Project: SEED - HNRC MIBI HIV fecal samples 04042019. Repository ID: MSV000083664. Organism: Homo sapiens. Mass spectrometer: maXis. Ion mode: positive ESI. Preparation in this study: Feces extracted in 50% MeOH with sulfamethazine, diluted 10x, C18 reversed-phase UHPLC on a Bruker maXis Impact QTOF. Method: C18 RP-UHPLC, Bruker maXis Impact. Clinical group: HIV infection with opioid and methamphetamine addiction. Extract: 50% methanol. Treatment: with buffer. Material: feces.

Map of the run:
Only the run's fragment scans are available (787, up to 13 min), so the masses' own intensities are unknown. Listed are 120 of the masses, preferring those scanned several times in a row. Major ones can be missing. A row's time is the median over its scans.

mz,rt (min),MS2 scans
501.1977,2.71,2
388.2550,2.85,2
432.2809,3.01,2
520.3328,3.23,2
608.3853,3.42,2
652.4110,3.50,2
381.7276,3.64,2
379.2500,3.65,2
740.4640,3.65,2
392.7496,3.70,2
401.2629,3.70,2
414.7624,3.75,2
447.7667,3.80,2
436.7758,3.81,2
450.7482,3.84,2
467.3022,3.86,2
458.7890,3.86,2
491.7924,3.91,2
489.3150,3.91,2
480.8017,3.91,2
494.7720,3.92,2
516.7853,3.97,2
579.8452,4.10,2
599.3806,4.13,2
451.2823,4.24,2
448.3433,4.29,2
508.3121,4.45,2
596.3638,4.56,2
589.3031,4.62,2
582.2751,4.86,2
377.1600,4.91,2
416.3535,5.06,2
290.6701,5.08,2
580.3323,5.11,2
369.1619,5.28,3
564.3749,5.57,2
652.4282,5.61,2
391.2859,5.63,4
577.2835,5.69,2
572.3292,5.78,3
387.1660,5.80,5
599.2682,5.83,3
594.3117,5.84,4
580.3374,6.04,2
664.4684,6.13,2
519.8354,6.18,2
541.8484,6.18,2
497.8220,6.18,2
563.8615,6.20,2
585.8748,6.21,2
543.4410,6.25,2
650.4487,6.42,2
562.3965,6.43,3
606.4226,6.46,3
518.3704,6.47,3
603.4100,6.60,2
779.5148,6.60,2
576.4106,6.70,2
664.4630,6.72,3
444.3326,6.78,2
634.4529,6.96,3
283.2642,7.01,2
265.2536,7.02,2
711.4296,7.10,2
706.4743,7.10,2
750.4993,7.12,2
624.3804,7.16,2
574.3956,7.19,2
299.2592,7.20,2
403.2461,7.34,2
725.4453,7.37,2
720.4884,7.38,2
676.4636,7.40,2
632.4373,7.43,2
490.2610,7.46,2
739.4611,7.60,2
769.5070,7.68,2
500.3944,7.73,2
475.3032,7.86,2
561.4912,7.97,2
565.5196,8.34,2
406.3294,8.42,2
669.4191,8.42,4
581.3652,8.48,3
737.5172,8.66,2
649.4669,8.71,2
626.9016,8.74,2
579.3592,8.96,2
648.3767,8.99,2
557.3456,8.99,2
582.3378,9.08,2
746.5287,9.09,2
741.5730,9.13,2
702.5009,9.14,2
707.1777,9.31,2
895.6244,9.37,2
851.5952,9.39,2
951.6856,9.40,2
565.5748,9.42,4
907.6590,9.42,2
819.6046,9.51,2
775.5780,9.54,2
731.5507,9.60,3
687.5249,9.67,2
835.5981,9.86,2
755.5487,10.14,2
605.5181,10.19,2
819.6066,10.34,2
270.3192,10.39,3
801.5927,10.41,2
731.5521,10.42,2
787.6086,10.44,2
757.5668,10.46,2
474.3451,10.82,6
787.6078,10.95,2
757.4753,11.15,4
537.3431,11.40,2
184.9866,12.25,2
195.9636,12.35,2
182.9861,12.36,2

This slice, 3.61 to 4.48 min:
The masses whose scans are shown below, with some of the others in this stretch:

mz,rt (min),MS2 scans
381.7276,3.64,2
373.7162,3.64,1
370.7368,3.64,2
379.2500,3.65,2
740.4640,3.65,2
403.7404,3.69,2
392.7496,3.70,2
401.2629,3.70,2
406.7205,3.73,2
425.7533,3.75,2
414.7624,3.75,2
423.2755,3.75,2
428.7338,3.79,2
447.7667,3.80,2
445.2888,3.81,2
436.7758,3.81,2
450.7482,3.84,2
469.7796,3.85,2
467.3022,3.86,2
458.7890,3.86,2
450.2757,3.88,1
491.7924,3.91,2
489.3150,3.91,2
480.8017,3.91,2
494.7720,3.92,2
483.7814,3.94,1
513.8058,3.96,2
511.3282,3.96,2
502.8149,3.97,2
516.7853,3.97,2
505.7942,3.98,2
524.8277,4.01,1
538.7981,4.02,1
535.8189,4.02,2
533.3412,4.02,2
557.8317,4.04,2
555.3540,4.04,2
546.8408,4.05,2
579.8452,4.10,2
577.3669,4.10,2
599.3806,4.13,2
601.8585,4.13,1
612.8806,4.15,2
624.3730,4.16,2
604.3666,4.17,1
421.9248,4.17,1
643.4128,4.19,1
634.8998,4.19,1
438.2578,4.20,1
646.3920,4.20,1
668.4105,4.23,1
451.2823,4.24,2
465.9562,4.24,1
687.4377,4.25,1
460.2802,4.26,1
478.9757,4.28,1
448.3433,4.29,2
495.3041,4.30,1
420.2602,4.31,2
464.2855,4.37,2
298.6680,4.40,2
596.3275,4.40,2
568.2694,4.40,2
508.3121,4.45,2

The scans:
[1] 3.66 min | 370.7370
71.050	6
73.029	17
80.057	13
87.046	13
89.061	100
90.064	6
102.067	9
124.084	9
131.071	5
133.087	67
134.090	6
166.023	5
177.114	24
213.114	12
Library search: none. Formula: undetermined. Fragments with one fitting formula: 89.061 C4H9O2+, 87.046 C4H7O2+, 73.029 C3H5O2+. Commonly read as 89.061 (polyethylene glycol unit), though other structures fit.

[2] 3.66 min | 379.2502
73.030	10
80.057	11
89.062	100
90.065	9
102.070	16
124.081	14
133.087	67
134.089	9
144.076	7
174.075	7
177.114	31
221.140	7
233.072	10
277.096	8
Ion formula probably C22H35O5+. A better scan would help confirm this.

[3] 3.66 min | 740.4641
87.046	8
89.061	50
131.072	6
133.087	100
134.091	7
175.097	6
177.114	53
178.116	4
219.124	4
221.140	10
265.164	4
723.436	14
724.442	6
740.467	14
Tentatively HO-PEG16-OH, OCCOCCOCCOCCOCCOCCOCCOCCOCCOCCOCCOCCOCCOCCOCCOCCO (C32H66O17, [M+NH4]+). Class: Organooxygen compounds.
Candidates for C32H66O17 [M+NH4]+, with the chance of each: HO-PEG16-OH, OCCOCCOCCOCCOCCOCCOCCOCCOCCOCCOCCOCCOCCOCCOCCOCCO: 0.69; not listed: 0.31

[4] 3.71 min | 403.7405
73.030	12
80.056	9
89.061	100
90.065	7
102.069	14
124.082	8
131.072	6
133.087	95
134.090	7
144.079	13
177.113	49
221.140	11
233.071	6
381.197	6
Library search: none. Formula: undetermined. Fragments with one fitting formula: 89.061 C4H9O2+, 73.030 C3H5O2+. Commonly read as 89.061 (polyethylene glycol unit), though other structures fit.

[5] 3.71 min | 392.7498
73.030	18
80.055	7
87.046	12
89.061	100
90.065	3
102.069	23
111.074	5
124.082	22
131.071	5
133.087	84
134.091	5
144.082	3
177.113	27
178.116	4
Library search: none. Formula: undetermined. Fragments with one fitting formula: 89.061 C4H9O2+, 73.030 C3H5O2+. Commonly read as 89.061 (polyethylene glycol unit), though other structures fit.

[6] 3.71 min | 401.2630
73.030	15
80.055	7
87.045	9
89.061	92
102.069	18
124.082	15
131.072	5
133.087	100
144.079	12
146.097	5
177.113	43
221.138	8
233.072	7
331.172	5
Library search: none. Formula: undetermined. Fragments with one fitting formula: 89.061 C4H9O2+, 87.045 C4H7O2+, 73.030 C3H5O2+. Commonly read as 89.061 (polyethylene glycol unit), though other structures fit.

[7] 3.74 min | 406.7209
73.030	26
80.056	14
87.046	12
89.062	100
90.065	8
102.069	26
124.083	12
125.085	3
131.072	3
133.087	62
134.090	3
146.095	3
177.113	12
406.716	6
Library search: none. Formula: undetermined. Fragments with one fitting formula: 89.062 C4H9O2+, 87.046 C4H7O2+, 73.030 C3H5O2+. Commonly read as 89.062 (polyethylene glycol unit), though other structures fit.

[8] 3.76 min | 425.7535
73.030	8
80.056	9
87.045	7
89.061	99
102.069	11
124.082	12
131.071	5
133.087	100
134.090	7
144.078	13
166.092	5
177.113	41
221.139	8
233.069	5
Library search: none. Formula: undetermined. Fragments with one fitting formula: 89.061 C4H9O2+, 87.045 C4H7O2+, 73.030 C3H5O2+. Commonly read as 89.061 (polyethylene glycol unit), though other structures fit.

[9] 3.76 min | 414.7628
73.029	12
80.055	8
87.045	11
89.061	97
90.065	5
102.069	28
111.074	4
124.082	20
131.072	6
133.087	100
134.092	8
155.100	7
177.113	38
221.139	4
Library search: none. Formula: undetermined. Fragments with one fitting formula: 89.061 C4H9O2+, 87.045 C4H7O2+, 73.029 C3H5O2+. Commonly read as 89.061 (polyethylene glycol unit), though other structures fit.

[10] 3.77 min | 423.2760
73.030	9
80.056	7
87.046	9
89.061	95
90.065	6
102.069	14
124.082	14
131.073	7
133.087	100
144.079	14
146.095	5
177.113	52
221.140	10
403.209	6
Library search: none. Formula: undetermined. Fragments with one fitting formula: 89.061 C4H9O2+, 87.046 C4H7O2+, 73.030 C3H5O2+. Commonly read as 89.061 (polyethylene glycol unit), though other structures fit.

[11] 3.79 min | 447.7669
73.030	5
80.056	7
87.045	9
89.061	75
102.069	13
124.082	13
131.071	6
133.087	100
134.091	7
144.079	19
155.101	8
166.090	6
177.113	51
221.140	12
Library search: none. Formula: undetermined. Fragments with one fitting formula: 89.061 C4H9O2+, 87.045 C4H7O2+, 73.030 C3H5O2+. Commonly read as 89.061 (polyethylene glycol unit), though other structures fit.

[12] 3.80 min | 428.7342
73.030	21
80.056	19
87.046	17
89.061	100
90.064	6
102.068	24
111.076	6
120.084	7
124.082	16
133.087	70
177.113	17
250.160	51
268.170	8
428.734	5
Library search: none. Formula: undetermined. Fragments with one fitting formula: 89.061 C4H9O2+, 87.046 C4H7O2+, 73.030 C3H5O2+. Commonly read as 89.061 (polyethylene glycol unit), though other structures fit.

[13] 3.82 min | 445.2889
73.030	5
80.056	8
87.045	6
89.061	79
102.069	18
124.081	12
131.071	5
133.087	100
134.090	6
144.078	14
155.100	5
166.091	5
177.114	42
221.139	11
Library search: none. Formula: undetermined. Fragments with one fitting formula: 89.061 C4H9O2+, 87.045 C4H7O2+, 73.030 C3H5O2+. Commonly read as 89.061 (polyethylene glycol unit), though other structures fit.

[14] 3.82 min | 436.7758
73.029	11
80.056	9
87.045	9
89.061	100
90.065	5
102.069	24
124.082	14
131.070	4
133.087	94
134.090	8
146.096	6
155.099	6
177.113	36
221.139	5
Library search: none. Formula: undetermined. Fragments with one fitting formula: 89.061 C4H9O2+, 87.045 C4H7O2+, 73.029 C3H5O2+. Commonly read as 89.061 (polyethylene glycol unit), though other structures fit.

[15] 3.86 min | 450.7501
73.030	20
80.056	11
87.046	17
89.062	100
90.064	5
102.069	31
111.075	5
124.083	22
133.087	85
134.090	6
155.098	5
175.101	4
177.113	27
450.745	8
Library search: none. Formula: undetermined. Fragments with one fitting formula: 89.062 C4H9O2+, 87.046 C4H7O2+, 73.030 C3H5O2+. Commonly read as 89.062 (polyethylene glycol unit), though other structures fit.

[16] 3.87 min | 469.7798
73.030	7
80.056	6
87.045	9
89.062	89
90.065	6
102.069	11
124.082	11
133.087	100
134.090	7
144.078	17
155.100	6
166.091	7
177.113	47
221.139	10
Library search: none. Formula: undetermined. Fragments with one fitting formula: 89.062 C4H9O2+, 87.045 C4H7O2+, 73.030 C3H5O2+. Commonly read as 89.062 (polyethylene glycol unit), though other structures fit.

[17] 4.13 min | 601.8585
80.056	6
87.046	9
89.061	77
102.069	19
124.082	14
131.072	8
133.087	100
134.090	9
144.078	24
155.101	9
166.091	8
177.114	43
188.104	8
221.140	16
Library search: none. Formula: undetermined. Fragments with one fitting formula: 89.061 C4H9O2+, 87.046 C4H7O2+. Commonly read as 89.061 (polyethylene glycol unit), though other structures fit.

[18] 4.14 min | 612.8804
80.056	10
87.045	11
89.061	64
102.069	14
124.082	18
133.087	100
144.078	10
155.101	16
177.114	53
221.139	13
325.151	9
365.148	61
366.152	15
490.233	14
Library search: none. Formula: undetermined. Fragments with one fitting formula: 89.061 C4H9O2+, 87.045 C4H7O2+. Commonly read as 89.061 (polyethylene glycol unit), though other structures fit.

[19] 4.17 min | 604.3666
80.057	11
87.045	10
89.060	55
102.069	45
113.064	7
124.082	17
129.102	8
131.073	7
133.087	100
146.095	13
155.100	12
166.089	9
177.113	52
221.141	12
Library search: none. Formula: undetermined. Fragments with one fitting formula: 89.060 C4H9O2+, 87.045 C4H7O2+. Commonly read as 89.060 (polyethylene glycol unit), though other structures fit.

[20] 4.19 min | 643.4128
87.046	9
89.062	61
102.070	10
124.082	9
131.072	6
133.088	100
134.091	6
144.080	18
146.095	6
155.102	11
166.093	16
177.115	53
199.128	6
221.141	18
Ion formula probably C38H57O8+. What was isolated is the M+2 isotope of that ion.

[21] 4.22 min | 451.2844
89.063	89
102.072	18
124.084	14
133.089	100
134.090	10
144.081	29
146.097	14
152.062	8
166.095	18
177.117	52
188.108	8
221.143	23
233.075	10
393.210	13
Ion formula probably C27H40NaO4+. This ion alone may not settle the call. Much of the strong signal is not assigned to this ion.

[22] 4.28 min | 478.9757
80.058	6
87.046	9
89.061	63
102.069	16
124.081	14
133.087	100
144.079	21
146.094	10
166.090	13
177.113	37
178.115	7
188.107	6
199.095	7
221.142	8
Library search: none. Formula: undetermined. Fragments with one fitting formula: 89.061 C4H9O2+, 87.046 C4H7O2+. Commonly read as 89.061 (polyethylene glycol unit), though other structures fit.

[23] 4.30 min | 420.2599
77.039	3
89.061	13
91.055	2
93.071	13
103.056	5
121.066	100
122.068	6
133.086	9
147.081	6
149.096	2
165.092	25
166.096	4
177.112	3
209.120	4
[M+NH4]+ of C20H34O8, probably OCCOCCOCCOCCOCCOCCOCCOc1ccccc1. Class: Phenol ethers.
Candidates for C20H34O8 [M+NH4]+, with the chance of each: OCCOCCOCCOCCOCCOCCOCCOc1ccccc1: 0.77; not listed: 0.23

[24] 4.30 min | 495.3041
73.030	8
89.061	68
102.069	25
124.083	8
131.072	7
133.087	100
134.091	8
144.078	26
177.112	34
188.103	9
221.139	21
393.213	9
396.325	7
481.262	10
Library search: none. Formula: undetermined. Fragments with one fitting formula: 89.061 C4H9O2+, 73.030 C3H5O2+. Commonly read as 89.061 (polyethylene glycol unit), though other structures fit.

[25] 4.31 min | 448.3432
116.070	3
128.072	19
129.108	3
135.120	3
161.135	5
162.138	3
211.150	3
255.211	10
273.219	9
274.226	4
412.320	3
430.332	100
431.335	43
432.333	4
Ion formula C27H46NO4+; adduct and structure open. Class: Steroids and steroid derivatives.

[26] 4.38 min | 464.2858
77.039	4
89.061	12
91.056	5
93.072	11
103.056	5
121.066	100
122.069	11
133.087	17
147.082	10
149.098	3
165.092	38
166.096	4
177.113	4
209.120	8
Tentatively OCCOCCOCCOCCOCCOCCOCCOCCOc1ccccc1 (C22H38O9, [M+NH4]+). Class: Phenol ethers.
Candidates for C22H38O9 [M+NH4]+, with the chance of each: OCCOCCOCCOCCOCCOCCOCCOCCOc1ccccc1: 0.66; not listed: 0.34

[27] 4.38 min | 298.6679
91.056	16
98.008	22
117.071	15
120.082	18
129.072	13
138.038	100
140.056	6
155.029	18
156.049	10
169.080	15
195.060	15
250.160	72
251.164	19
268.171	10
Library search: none. Formula: undetermined.

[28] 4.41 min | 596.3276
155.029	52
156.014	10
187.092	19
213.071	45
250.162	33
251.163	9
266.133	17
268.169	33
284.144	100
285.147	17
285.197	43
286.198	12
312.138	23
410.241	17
Ion C32H46N5O4S+, likely [M+H]+ of C32H45N5O4S; structure open. Class: Carboxylic acids and derivatives.
Candidates for C32H45N5O4S [M+H]+, with the chance of each: CC(C)C(NC(=O)N(C)Cc1csc(C(C)(C)O)n1)C(=O)NC(Cc1ccccc1)CC(O)C(N)Cc1ccccc1: 0.55; CC(C)C1=NC(CN(C)C(=O)NC(C(=O)NC(Cc2ccccc2)CC(O)C(N)Cc2ccccc2)C(C)C)=CS1=O: 0.04; CC(C)c1scc(CN(C)C(=O)NC(C(=O)NC(Cc2ccccc2)CC(O)C(N)Cc2ccccc2)C(C)C)[n+]1[O-]: 0.03; not listed: 0.38

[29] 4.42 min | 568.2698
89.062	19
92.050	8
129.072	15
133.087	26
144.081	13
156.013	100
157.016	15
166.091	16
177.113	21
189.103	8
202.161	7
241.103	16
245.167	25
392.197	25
Ion formula probably C27H42N3O8S+. Class: Benzene and substituted derivatives.

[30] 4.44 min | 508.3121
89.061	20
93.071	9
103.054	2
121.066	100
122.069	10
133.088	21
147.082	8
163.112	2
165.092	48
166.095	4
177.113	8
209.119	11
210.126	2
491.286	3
[M+NH4]+ of C24H42O10, probably OCCOCCOCCOCCOCCOCCOCCOCCOCCOc1ccccc1. Class: Phenol ethers.
Candidates for C24H42O10 [M+NH4]+, with the chance of each: OCCOCCOCCOCCOCCOCCOCCOCCOCCOc1ccccc1: 0.76; not listed: 0.24

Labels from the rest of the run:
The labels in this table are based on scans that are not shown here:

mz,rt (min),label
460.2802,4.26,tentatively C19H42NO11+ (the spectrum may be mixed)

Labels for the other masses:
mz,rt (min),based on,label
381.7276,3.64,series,"likely a PEG-type polymer or detergent, in a series 44.026 Da apart in neutral mass"
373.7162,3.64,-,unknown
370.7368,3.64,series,"likely a PEG-type polymer or detergent, in a series 44.026 Da apart in neutral mass"
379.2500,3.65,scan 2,"tentatively C22H35O5+, in a PEG-type series, so probably a contaminant"
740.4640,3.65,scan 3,"tentatively HO-PEG16-OH, C32H66O17 [M+NH4]+, usually a lab contaminant"
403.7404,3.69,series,"likely a PEG-type polymer or detergent, in a series 44.026 Da apart in neutral mass"
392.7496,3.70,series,"likely a PEG-type polymer or detergent, in a series 44.026 Da apart in neutral mass"
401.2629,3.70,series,"likely a PEG-type polymer or detergent, in a series 44.026 Da apart in neutral mass"
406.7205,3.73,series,"likely a PEG-type polymer or detergent, in a series 44.026 Da apart in neutral mass"
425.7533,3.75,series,"likely a PEG-type polymer or detergent, in a series 44.026 Da apart in neutral mass"
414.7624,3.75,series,"likely a PEG-type polymer or detergent, in a series 44.026 Da apart in neutral mass"
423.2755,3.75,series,"likely a PEG-type polymer or detergent, in a series 44.026 Da apart in neutral mass"
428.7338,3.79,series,"likely a PEG-type polymer or detergent, in a series 44.026 Da apart in neutral mass"
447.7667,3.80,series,"likely a PEG-type polymer or detergent, in a series 44.026 Da apart in neutral mass"
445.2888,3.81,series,"likely a PEG-type polymer or detergent, in a series 44.026 Da apart in neutral mass"
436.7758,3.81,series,"likely a PEG-type polymer or detergent, in a series 44.026 Da apart in neutral mass"
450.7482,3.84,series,"likely a PEG-type polymer or detergent, in a series 44.026 Da apart in neutral mass"
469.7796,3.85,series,"likely a PEG-type polymer or detergent, in a series 44.026 Da apart in neutral mass"
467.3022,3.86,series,"likely a PEG-type polymer or detergent, in a series 44.026 Da apart in neutral mass"
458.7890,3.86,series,"likely a PEG-type polymer or detergent, in a series 44.026 Da apart in neutral mass"
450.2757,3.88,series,"likely a PEG-type polymer or detergent, in a series 44.026 Da apart in neutral mass"
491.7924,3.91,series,"likely a PEG-type polymer or detergent, in a series 44.026 Da apart in neutral mass"
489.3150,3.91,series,"likely a PEG-type polymer or detergent, in a series 44.026 Da apart in neutral mass"
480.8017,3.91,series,"likely a PEG-type polymer or detergent, in a series 44.026 Da apart in neutral mass"
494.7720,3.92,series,"likely a PEG-type polymer or detergent, in a series 44.026 Da apart in neutral mass"
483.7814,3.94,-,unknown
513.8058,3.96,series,"likely a PEG-type polymer or detergent, in a series 44.026 Da apart in neutral mass"
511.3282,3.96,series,"likely a PEG-type polymer or detergent, in a series 44.026 Da apart in neutral mass"
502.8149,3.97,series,"likely a PEG-type polymer or detergent, in a series 44.026 Da apart in neutral mass"
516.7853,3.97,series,"likely a PEG-type polymer or detergent, in a series 44.026 Da apart in neutral mass"
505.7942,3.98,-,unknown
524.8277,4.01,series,"likely a PEG-type polymer or detergent, in a series 44.026 Da apart in neutral mass"
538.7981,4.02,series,"likely a PEG-type polymer or detergent, in a series 44.026 Da apart in neutral mass"
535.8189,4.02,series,"likely a PEG-type polymer or detergent, in a series 44.026 Da apart in neutral mass"
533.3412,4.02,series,"likely a PEG-type polymer or detergent, in a series 44.026 Da apart in neutral mass"
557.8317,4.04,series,"likely a PEG-type polymer or detergent, in a series 44.026 Da apart in neutral mass"
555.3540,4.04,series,"likely a PEG-type polymer or detergent, in a series 44.026 Da apart in neutral mass"
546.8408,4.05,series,"likely a PEG-type polymer or detergent, in a series 44.026 Da apart in neutral mass"
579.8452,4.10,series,"likely a PEG-type polymer or detergent, in a series 44.026 Da apart in neutral mass"
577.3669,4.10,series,"likely a PEG-type polymer or detergent, in a series 44.026 Da apart in neutral mass"
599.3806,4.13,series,"likely a PEG-type polymer or detergent, in a series 44.026 Da apart in neutral mass"
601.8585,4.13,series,"likely a PEG-type polymer or detergent, in a series 44.026 Da apart in neutral mass"
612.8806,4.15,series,"likely a PEG-type polymer or detergent, in a series 44.026 Da apart in neutral mass"
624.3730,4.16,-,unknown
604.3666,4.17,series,"likely a PEG-type polymer or detergent, in a series 44.026 Da apart in neutral mass"
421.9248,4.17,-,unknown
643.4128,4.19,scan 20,perhaps an isotope peak of C38H57O8+
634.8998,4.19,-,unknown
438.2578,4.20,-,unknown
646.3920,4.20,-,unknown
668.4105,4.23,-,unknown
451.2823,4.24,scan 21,tentatively C27H40NaO4+ (the spectrum may be mixed)
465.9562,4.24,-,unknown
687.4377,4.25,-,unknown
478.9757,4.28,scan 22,unknown
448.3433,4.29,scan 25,C27H46NO4+
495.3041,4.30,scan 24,unknown
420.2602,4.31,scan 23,"likely OCCOCCOCCOCCOCCOCCOCCOc1ccccc1, C20H34O8 [M+NH4]+, usually a lab contaminant"
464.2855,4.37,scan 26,"tentatively OCCOCCOCCOCCOCCOCCOCCOCCOc1ccccc1, C22H38O9 [M+NH4]+, usually a lab contaminant"
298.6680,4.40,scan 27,unknown
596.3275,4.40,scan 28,probably C32H45N5O4S [M+H]+
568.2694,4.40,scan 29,tentatively C27H42N3O8S+
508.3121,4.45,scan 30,"likely OCCOCCOCCOCCOCCOCCOCCOCCOCCOc1ccccc1, C24H42O10 [M+NH4]+, usually a lab contaminant"